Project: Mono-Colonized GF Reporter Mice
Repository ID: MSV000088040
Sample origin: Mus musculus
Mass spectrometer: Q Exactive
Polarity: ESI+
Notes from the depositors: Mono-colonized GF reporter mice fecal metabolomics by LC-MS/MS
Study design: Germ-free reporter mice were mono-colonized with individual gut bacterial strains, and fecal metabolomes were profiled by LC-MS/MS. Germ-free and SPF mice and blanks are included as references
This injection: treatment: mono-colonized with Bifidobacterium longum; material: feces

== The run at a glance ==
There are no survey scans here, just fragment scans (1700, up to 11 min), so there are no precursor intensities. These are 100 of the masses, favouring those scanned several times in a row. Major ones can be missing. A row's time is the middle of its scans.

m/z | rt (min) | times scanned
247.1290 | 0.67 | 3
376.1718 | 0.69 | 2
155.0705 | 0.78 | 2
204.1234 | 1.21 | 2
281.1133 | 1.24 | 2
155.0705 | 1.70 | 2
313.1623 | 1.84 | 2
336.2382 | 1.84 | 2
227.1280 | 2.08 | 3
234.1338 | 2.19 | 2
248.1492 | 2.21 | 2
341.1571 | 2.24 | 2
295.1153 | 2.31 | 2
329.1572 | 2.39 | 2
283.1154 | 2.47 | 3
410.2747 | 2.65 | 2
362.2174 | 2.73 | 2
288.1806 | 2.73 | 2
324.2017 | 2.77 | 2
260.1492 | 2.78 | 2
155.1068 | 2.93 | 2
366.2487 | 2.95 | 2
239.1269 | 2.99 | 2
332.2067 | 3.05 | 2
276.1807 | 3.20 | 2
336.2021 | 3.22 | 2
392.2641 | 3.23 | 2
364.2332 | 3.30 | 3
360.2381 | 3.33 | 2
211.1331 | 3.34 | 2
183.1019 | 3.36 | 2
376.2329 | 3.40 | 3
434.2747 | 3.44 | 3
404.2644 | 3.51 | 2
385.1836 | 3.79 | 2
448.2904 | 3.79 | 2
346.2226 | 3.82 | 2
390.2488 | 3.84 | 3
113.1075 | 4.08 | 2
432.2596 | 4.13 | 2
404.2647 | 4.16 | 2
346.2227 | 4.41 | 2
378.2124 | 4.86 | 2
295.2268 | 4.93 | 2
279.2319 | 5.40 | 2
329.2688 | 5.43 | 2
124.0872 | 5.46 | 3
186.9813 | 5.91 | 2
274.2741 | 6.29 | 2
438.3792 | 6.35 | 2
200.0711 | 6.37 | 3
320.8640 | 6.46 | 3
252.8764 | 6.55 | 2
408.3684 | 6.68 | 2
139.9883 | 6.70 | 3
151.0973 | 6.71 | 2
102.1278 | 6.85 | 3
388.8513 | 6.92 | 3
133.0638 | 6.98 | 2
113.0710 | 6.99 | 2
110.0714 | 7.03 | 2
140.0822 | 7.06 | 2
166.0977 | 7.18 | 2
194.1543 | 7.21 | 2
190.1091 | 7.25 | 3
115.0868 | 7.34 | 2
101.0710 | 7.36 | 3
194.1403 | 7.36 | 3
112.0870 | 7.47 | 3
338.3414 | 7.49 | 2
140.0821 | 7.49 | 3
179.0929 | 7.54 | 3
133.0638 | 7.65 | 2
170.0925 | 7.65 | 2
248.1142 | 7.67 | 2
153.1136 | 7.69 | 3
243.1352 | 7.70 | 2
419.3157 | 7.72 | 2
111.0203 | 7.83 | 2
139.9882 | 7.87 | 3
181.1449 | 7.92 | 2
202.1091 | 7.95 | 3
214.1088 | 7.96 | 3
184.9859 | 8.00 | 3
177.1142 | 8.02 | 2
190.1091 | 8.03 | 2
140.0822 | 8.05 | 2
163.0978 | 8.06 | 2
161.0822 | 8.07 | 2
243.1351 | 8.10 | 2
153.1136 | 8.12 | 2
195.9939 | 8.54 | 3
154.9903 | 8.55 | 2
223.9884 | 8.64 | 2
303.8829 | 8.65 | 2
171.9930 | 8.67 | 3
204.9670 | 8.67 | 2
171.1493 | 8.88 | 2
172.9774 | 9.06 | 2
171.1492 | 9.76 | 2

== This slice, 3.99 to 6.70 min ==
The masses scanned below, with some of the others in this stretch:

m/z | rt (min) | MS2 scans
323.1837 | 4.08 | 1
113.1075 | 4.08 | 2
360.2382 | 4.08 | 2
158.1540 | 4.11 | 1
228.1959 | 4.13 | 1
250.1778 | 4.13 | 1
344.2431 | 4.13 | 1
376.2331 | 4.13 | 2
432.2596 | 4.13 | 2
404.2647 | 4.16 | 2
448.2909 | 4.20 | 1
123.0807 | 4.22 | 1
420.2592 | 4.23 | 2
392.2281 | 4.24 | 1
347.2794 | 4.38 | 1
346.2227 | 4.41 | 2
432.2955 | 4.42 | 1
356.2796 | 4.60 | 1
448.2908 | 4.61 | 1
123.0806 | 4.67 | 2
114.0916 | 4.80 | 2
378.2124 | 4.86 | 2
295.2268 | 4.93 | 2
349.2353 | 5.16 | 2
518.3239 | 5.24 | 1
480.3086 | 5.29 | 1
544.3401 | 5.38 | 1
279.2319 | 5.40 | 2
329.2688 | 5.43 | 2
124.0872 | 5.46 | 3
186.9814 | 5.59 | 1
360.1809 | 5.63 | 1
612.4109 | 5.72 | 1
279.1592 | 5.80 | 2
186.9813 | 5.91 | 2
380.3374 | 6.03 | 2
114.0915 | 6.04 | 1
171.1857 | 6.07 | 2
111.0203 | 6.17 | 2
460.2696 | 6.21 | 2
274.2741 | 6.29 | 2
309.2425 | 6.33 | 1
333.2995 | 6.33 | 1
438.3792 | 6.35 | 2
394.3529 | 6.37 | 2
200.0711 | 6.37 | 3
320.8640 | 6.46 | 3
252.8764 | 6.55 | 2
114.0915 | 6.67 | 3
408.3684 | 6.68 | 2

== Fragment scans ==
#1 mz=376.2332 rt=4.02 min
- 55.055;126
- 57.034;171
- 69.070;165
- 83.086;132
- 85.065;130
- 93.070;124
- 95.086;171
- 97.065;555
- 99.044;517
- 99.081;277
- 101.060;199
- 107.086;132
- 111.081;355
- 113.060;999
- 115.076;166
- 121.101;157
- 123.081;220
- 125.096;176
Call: Ion formula C18H34NO7+; adduct and structure open. (p = 0.98).
Peak assignments: 125.096: C8H13O+; 121.101: C9H13+; 115.076: C6H11O2+; 113.060: C6H9O2+; 111.081: C7H11O+; 107.086: C8H11+; 101.060: C5H9O2+; 99.081: C6H11O+; 99.044: C5H7O2+; 97.065: C6H9O+; 95.086: C7H11+; 93.070: C7H9+; 85.065: C5H9O+; 83.086: C6H11+; 69.070: C5H9+; 57.034: C3H5O+; 55.055: C4H7+

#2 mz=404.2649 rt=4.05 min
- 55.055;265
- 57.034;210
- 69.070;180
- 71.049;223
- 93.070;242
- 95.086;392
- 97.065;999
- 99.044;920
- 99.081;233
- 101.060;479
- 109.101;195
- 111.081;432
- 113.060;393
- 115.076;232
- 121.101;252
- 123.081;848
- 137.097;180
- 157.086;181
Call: Ion C20H38NO7+, likely [M+NH4]+ of C20H34O7; structure open. (p = 0.96).
Peak assignments: 157.086: C8H13O3+; 137.097: C9H13O+; 121.101: C9H13+; 115.076: C6H11O2+; 113.060: C6H9O2+; 111.081: C7H11O+; 109.101: C8H13+; 101.060: C5H9O2+; 99.081: C6H11O+; 99.044: C5H7O2+; 97.065: C6H9O+; 95.086: C7H11+; 93.070: C7H9+; 71.049: C4H7O+; 69.070: C5H9+; 57.034: C3H5O+; 55.055: C4H7+

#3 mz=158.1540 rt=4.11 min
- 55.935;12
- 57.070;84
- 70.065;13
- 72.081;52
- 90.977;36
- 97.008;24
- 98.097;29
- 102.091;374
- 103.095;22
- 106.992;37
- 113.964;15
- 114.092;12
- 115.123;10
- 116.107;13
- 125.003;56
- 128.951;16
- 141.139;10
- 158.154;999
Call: Ion formula C9H20NO+; adduct and structure open. (p = 1.00).
Peak assignments: 158.154: C9H20NO+ (precursor); 102.091: C5H12NO+ (C4H8 lost); 98.097: C6H12N+ (C3H8O lost); 72.081: C4H10N+ (C5H10O lost); 57.070: C4H9+

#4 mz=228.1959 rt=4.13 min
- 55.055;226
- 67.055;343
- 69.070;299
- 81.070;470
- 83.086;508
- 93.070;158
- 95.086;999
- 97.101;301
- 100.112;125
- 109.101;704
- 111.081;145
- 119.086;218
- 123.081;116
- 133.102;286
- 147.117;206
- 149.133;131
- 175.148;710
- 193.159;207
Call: Ion formula C13H26NO2+; adduct and structure open. (p = 1.00). Class: Fatty Acyls.
Peak assignments: 193.159: C13H21O+ (H2O + NH3 lost); 175.148: C13H19+ (2 H2O + NH3 lost); 149.133: C11H17+; 147.117: C11H15+; 133.102: C10H13+; 119.086: C9H11+; 111.081: C7H11O+; 109.101: C8H13+; 100.112: C6H14N+; 97.101: C7H13+; 95.086: C7H11+; 93.070: C7H9+; 83.086: C6H11+; 81.070: C6H9+; 69.070: C5H9+; 67.055: C5H7+; 55.055: C4H7+

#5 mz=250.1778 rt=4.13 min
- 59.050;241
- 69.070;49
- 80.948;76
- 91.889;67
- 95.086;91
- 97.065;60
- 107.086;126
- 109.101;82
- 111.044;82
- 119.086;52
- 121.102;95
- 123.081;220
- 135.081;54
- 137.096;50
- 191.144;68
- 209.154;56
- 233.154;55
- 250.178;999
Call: [M+Na]+ of C13H25NO2; a weak lead is 13-aminotridec-8-enoic acid, NCCCCC=CCCCCCCC(=O)O or something close to it. (p = 0.62). Class: Fatty Acyls. This ion alone may not settle the call.
Peak assignments: 250.178: C13H25NNaO2+ (precursor); 209.154: C13H21O2+; 191.144: C13H19O+; 137.096: C9H13O+; 135.081: C9H11O+; 121.102: C9H13+; 119.086: C9H11+; 111.044: C6H7O2+; 109.101: C8H13+; 107.086: C8H11+; 97.065: C6H9O+; 95.086: C7H11+; 69.070: C5H9+; 59.050: C3H7O+

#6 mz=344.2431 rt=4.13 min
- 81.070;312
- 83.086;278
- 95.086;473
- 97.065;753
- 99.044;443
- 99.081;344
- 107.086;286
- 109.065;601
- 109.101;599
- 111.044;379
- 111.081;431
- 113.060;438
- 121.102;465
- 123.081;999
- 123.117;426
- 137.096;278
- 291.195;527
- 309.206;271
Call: Ion formula C18H34NO5+; adduct and structure open. (p = 0.98).
Peak assignments: 309.206: C18H29O4+ (H2O + NH3 lost); 291.195: C18H27O3+ (2 H2O + NH3 lost); 137.096: C9H13O+; 123.117: C9H15+; 121.102: C9H13+; 113.060: C6H9O2+; 111.081: C7H11O+; 111.044: C6H7O2+; 109.101: C8H13+; 109.065: C7H9O+; 107.086: C8H11+; 99.081: C6H11O+; 99.044: C5H7O2+; 97.065: C6H9O+; 95.086: C7H11+; 83.086: C6H11+; 81.070: C6H9+

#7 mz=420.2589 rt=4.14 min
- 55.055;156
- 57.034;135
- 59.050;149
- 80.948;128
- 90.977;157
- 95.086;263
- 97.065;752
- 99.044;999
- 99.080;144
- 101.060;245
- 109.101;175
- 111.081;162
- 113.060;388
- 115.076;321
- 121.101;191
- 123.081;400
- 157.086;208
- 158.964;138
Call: Ion C20H38NO8+, likely [M+NH4]+ of C20H34O8; structure open. (p = 0.91).
Peak assignments: 157.086: C8H13O3+; 121.101: C9H13+; 115.076: C6H11O2+; 113.060: C6H9O2+; 111.081: C7H11O+; 109.101: C8H13+; 101.060: C5H9O2+; 99.080: C6H11O+; 99.044: C5H7O2+; 97.065: C6H9O+; 95.086: C7H11+; 59.050: C3H7O+; 57.034: C3H5O+; 55.055: C4H7+

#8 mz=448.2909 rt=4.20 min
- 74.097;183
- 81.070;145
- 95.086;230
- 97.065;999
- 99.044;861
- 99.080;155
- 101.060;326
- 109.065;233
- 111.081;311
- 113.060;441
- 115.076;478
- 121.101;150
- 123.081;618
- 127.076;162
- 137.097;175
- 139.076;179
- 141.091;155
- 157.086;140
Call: Ion C22H42NO8+, likely [M+NH4]+ of C22H38O8; structure open. (p = 0.95).
Peak assignments: 157.086: C8H13O3+; 141.091: C8H13O2+; 139.076: C8H11O2+; 137.097: C9H13O+; 127.076: C7H11O2+; 121.101: C9H13+; 115.076: C6H11O2+; 113.060: C6H9O2+; 111.081: C7H11O+; 109.065: C7H9O+; 101.060: C5H9O2+; 99.080: C6H11O+; 99.044: C5H7O2+; 97.065: C6H9O+; 95.086: C7H11+; 81.070: C6H9+

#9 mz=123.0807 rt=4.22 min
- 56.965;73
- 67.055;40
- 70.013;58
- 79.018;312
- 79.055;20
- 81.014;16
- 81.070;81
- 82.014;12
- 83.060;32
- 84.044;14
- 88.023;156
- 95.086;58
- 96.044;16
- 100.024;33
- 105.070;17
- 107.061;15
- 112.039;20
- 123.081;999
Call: Ion C8H11O+, likely [M+H]+ of C8H10O; structure open. (p = 0.98).
Peak assignments: 105.070: C8H9+ (H2O lost); 95.086: C7H11+ (CO lost); 81.070: C6H9+ (C2H2O lost); 79.055: C6H7+ (C2H4O lost); 79.018: C5H3O+ (C3H8 lost); 67.055: C5H7+ (C3H4O lost)

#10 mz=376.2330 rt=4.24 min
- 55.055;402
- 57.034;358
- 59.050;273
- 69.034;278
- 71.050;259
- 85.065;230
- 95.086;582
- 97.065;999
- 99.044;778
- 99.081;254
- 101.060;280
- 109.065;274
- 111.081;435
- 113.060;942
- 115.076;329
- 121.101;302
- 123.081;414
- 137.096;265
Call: Ion formula C18H34NO7+; adduct and structure open. (p = 0.98).
Peak assignments: 137.096: C9H13O+; 121.101: C9H13+; 115.076: C6H11O2+; 113.060: C6H9O2+; 111.081: C7H11O+; 109.065: C7H9O+; 101.060: C5H9O2+; 99.081: C6H11O+; 99.044: C5H7O2+; 97.065: C6H9O+; 95.086: C7H11+; 85.065: C5H9O+; 71.050: C4H7O+; 69.034: C4H5O+; 59.050: C3H7O+; 57.034: C3H5O+; 55.055: C4H7+

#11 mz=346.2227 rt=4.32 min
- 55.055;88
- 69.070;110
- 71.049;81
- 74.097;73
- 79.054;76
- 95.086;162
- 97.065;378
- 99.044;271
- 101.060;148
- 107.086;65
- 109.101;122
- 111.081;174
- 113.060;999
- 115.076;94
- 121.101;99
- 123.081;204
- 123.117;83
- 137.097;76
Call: Ion formula C17H32NO6+; adduct and structure open. (p = 0.97).
Peak assignments: 137.097: C9H13O+; 123.117: C9H15+; 121.101: C9H13+; 115.076: C6H11O2+; 113.060: C6H9O2+; 111.081: C7H11O+; 109.101: C8H13+; 107.086: C8H11+; 101.060: C5H9O2+; 99.044: C5H7O2+; 97.065: C6H9O+; 95.086: C7H11+; 79.054: C6H7+; 71.049: C4H7O+; 69.070: C5H9+; 55.055: C4H7+

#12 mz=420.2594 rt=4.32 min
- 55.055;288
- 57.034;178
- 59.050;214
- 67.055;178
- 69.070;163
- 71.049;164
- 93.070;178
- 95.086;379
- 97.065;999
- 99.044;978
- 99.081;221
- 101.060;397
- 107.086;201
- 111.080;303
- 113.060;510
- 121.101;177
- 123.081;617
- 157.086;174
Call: Ion C20H38NO8+, likely [M+NH4]+ of C20H34O8; structure open. (p = 0.91).
Peak assignments: 157.086: C8H13O3+; 121.101: C9H13+; 113.060: C6H9O2+; 111.080: C7H11O+; 107.086: C8H11+; 101.060: C5H9O2+; 99.081: C6H11O+; 99.044: C5H7O2+; 97.065: C6H9O+; 95.086: C7H11+; 93.070: C7H9+; 71.049: C4H7O+; 69.070: C5H9+; 67.055: C5H7+; 59.050: C3H7O+; 57.034: C3H5O+; 55.055: C4H7+

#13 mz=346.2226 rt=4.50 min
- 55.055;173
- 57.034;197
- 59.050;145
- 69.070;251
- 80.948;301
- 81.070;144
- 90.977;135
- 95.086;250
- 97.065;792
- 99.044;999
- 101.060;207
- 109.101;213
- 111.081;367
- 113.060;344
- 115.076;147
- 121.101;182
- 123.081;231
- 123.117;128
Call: Ion formula C17H32NO6+; adduct and structure open. (p = 0.95).
Peak assignments: 123.117: C9H15+; 121.101: C9H13+; 115.076: C6H11O2+; 113.060: C6H9O2+; 111.081: C7H11O+; 109.101: C8H13+; 101.060: C5H9O2+; 99.044: C5H7O2+; 97.065: C6H9O+; 95.086: C7H11+; 81.070: C6H9+; 69.070: C5H9+; 59.050: C3H7O+; 57.034: C3H5O+; 55.055: C4H7+

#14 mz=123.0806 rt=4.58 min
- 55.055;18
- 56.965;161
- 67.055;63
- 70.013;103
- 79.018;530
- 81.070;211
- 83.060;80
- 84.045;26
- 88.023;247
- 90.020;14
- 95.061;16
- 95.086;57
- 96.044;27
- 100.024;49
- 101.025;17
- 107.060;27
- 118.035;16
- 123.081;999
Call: Ion C8H11O+, likely [M+H]+ of C8H10O; structure open. (p = 0.98).
Peak assignments: 95.086: C7H11+ (CO lost); 81.070: C6H9+ (C2H2O lost); 79.018: C5H3O+ (C3H8 lost); 67.055: C5H7+ (C3H4O lost)

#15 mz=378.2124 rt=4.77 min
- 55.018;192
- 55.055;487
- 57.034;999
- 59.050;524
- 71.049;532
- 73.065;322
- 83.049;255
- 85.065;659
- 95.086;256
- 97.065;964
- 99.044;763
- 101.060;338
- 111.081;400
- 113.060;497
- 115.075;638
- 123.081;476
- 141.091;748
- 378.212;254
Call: Ion formula C17H32NO8+; adduct and structure open. (p = 0.91).
Peak assignments: 378.212: C17H32NO8+ (precursor); 141.091: C8H13O2+; 115.075: C6H11O2+; 113.060: C6H9O2+; 111.081: C7H11O+; 101.060: C5H9O2+; 99.044: C5H7O2+; 97.065: C6H9O+; 95.086: C7H11+; 85.065: C5H9O+; 83.049: C5H7O+; 73.065: C4H9O+; 71.049: C4H7O+; 59.050: C3H7O+; 57.034: C3H5O+; 55.055: C4H7+; 55.018: C3H3O+
Structure candidates for C17H28O8 [M+NH4]+, most likely first: 23% C(OCC(COCC1CO1)(COCC1CO1)COCC1CO1)C1CO1; 77% none of these

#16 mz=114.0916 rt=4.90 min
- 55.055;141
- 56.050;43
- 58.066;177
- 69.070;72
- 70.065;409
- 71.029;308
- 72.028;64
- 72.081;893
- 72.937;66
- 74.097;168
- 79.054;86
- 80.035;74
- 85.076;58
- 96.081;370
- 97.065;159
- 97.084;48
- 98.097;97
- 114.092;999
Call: Ion formula C6H12NO+; adduct and structure open. (p = 1.00).
Peak assignments: 114.092: C6H12NO+ (precursor); 97.065: C6H9O+ (NH3 lost); 96.081: C6H10N+ (H2O lost); 79.054: C6H7+ (H2O + NH3 lost); 72.081: C4H10N+ (C2H2O lost); 70.065: C4H8N+ (C2H4O lost); 69.070: C5H9+ (CH3NO lost); 58.066: C3H8N+ (C3H4O lost); 56.050: C3H6N+ (C3H6O lost); 55.055: C4H7+ (C2H5NO lost)

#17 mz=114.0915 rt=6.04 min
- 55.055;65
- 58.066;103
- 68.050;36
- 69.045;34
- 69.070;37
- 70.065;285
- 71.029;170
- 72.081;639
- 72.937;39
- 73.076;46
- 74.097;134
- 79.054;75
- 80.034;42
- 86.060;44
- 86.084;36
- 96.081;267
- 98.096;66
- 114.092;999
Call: Ion formula C6H12NO+; adduct and structure open. (p = 1.00).
Peak assignments: 114.092: C6H12NO+ (precursor); 96.081: C6H10N+ (H2O lost); 86.060: C4H8NO+ (C2H4 lost); 79.054: C6H7+ (H2O + NH3 lost); 72.081: C4H10N+ (C2H2O lost); 70.065: C4H8N+ (C2H4O lost); 69.070: C5H9+ (CH3NO lost); 68.050: C4H6N+ (C2H6O lost); 58.066: C3H8N+ (C3H4O lost); 55.055: C4H7+ (C2H5NO lost)

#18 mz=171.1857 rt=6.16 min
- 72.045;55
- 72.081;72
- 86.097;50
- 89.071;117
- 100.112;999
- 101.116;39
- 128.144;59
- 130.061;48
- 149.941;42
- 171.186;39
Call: Ion C10H23N2+, likely [M+H]+ of C10H22N2; structure open. (p = 0.90).
Peak assignments: 171.186: C10H23N2+ (precursor); 128.144: C8H18N+ (C2H5N lost); 100.112: C6H14N+ (C4H9N lost); 86.097: C5H12N+ (C5H11N lost); 72.081: C4H10N+ (C6H13N lost)

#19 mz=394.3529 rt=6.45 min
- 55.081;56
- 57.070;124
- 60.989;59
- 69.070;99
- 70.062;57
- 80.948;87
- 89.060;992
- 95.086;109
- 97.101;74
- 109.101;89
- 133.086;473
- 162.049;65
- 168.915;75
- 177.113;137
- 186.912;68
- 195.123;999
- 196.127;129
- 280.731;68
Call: Ion C21H48NO5+, likely [M+NH4]+ of C21H44O5; structure open. (p = 0.95). Class: Organooxygen compounds.
Peak assignments: 195.123: C8H19O5+; 109.101: C8H13+; 97.101: C7H13+; 95.086: C7H11+; 69.070: C5H9+; 57.070: C4H9+
Structure candidates for C21H44O5 [M+NH4]+, most likely first: 13% 2-[2-[2-(2-tridecoxyethoxy)ethoxy]ethoxy]ethanol, CCCCCCCCCCCCCOCCOCCOCCOCCO; 6% 2-[2-[2-(2-tridecan-7-yloxyethoxy)ethoxy]ethoxy]ethanol, CCCCCCC(CCCCCC)OCCOCCOCCOCCO; 4% CCCCCCCCCCCC(C)OCCOCCOCCOCCO (in silico); 77% none of these

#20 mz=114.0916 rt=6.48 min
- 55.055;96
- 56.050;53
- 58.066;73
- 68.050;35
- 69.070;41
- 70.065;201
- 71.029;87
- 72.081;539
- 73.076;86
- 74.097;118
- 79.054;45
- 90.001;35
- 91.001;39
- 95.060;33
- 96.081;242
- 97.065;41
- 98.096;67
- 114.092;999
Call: Ion formula C6H12NO+; adduct and structure open. (p = 1.00).
Peak assignments: 114.092: C6H12NO+ (precursor); 97.065: C6H9O+ (NH3 lost); 96.081: C6H10N+ (H2O lost); 79.054: C6H7+ (H2O + NH3 lost); 72.081: C4H10N+ (C2H2O lost); 70.065: C4H8N+ (C2H4O lost); 69.070: C5H9+ (CH3NO lost); 68.050: C4H6N+ (C2H6O lost); 58.066: C3H8N+ (C3H4O lost); 56.050: C3H6N+ (C3H6O lost); 55.055: C4H7+ (C2H5NO lost)

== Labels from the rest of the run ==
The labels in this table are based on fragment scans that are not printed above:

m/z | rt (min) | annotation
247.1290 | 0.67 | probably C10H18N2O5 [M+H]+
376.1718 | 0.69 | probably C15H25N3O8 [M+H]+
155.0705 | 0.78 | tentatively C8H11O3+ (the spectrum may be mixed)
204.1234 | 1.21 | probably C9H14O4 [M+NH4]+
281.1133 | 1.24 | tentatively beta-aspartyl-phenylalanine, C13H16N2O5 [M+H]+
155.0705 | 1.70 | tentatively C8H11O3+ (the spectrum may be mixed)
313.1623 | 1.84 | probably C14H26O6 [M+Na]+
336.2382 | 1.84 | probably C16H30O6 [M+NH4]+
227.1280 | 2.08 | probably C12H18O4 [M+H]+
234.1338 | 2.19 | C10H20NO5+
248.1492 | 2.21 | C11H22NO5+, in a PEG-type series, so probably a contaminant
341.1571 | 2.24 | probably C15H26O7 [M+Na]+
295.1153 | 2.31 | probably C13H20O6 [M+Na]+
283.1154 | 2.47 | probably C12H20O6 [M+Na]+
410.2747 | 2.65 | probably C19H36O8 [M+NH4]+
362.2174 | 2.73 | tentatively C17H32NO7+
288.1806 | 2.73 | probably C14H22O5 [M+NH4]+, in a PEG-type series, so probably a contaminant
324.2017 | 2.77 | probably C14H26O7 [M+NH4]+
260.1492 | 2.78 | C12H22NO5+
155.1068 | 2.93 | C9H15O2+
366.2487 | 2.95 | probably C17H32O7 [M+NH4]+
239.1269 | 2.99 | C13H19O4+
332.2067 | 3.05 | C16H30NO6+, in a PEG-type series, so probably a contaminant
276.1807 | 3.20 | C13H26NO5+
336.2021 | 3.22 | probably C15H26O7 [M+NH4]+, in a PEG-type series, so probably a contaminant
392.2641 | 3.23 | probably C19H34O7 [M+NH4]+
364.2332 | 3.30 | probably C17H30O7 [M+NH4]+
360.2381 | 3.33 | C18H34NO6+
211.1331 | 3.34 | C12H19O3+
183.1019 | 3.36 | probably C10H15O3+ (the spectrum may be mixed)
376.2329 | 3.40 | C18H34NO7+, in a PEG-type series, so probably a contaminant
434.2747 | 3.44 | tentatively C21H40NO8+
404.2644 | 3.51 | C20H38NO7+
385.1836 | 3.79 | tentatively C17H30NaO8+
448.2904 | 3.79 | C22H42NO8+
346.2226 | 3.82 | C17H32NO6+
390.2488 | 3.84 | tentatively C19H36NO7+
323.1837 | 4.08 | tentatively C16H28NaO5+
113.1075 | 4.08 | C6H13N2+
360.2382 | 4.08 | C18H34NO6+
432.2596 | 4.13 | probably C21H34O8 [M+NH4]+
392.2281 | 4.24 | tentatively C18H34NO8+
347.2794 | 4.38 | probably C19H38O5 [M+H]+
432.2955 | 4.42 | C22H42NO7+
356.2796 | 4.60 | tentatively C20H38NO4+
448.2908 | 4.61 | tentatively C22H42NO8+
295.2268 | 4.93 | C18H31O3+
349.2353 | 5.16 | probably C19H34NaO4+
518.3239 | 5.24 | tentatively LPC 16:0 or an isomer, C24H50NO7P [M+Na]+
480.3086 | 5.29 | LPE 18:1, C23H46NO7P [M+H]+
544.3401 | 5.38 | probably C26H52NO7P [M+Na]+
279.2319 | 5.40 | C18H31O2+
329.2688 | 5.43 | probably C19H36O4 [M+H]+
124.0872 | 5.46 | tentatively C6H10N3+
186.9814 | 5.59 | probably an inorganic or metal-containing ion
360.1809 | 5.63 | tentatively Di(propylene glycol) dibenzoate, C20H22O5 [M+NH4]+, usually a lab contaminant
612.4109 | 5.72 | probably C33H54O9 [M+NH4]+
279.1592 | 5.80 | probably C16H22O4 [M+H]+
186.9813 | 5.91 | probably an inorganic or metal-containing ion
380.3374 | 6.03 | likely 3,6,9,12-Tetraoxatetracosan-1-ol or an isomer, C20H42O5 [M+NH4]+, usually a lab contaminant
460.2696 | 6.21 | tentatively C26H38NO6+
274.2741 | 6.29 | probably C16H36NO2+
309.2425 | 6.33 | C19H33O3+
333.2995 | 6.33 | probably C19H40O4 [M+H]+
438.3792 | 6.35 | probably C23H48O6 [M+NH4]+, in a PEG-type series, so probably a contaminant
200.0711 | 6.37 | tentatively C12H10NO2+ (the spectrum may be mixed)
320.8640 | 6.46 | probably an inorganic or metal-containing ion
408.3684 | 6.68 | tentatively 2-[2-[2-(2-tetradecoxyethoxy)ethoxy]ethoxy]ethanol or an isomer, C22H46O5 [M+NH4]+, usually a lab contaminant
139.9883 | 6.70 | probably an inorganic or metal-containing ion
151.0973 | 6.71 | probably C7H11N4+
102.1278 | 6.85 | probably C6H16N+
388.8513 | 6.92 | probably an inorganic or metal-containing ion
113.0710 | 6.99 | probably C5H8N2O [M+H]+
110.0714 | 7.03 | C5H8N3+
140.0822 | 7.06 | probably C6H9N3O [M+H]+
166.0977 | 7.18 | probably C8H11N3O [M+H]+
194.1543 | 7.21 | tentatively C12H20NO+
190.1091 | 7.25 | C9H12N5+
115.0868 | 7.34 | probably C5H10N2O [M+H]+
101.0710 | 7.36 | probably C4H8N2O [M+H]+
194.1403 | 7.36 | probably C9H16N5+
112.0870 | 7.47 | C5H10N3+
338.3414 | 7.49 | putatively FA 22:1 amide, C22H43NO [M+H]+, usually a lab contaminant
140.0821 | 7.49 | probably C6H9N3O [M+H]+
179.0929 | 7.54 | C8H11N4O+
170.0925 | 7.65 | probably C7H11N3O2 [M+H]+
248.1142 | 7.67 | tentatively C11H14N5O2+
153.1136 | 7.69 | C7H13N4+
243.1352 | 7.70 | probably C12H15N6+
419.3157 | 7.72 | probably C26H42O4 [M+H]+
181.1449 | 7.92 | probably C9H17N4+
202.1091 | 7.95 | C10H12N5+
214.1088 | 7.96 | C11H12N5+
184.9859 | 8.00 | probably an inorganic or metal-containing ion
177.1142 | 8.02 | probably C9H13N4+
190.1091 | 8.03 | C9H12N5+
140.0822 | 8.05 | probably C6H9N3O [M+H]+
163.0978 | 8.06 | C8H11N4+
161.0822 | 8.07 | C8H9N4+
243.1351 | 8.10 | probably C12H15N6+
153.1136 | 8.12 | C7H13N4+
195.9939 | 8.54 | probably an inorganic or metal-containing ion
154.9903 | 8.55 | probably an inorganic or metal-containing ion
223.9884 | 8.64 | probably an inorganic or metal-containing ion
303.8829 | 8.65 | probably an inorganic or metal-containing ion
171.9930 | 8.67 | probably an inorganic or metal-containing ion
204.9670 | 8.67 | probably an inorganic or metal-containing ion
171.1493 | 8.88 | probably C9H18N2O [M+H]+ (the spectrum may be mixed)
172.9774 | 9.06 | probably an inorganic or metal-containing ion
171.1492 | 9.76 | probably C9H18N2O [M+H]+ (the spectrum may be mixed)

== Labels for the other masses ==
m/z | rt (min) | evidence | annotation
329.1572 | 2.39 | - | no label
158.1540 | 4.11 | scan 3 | C9H20NO+
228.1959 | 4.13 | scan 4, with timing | probably [M+H]+ of the molecule that gives 250.1778 (tentatively 13-aminotridec-8-enoic acid or an isomer)
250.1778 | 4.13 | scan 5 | tentatively 13-aminotridec-8-enoic acid or an isomer, C13H25NO2 [M+Na]+
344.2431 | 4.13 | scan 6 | C18H34NO5+
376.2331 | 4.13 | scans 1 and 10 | C18H34NO7+, in a PEG-type series, so probably a contaminant
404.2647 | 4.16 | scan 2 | probably C20H34O7 [M+NH4]+
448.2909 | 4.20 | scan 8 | probably C22H38O8 [M+NH4]+
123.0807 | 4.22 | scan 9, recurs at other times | probably C8H10O [M+H]+ (perhaps background, or a peak's tail)
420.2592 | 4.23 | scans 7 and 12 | probably C20H34O8 [M+NH4]+, in a PEG-type series, so probably a contaminant
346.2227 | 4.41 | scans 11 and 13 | C17H32NO6+
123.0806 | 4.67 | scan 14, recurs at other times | probably C8H10O [M+H]+ (perhaps background, or a peak's tail)
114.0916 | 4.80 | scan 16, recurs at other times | C6H12NO+ (perhaps background, or a peak's tail)
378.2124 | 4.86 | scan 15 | C17H32NO8+
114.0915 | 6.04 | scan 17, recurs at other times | C6H12NO+ (perhaps background, or a peak's tail)
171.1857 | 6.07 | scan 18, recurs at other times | probably C10H22N2 [M+H]+ (perhaps background, or a peak's tail)
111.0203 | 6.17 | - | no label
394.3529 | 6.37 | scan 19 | probably C21H44O5 [M+NH4]+, in a PEG-type series, so probably a contaminant
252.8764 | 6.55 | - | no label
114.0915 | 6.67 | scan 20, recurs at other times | C6H12NO+ (perhaps background, or a peak's tail)
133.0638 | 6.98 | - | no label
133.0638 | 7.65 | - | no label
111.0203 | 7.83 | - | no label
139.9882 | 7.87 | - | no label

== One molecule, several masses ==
- At 4.13 min, 2 masses probably come from one molecule, tentatively 13-aminotridec-8-enoic acid or an isomer (C13H25NO2): 250.1778 [M+Na]+ and 228.1959 [M+H]+.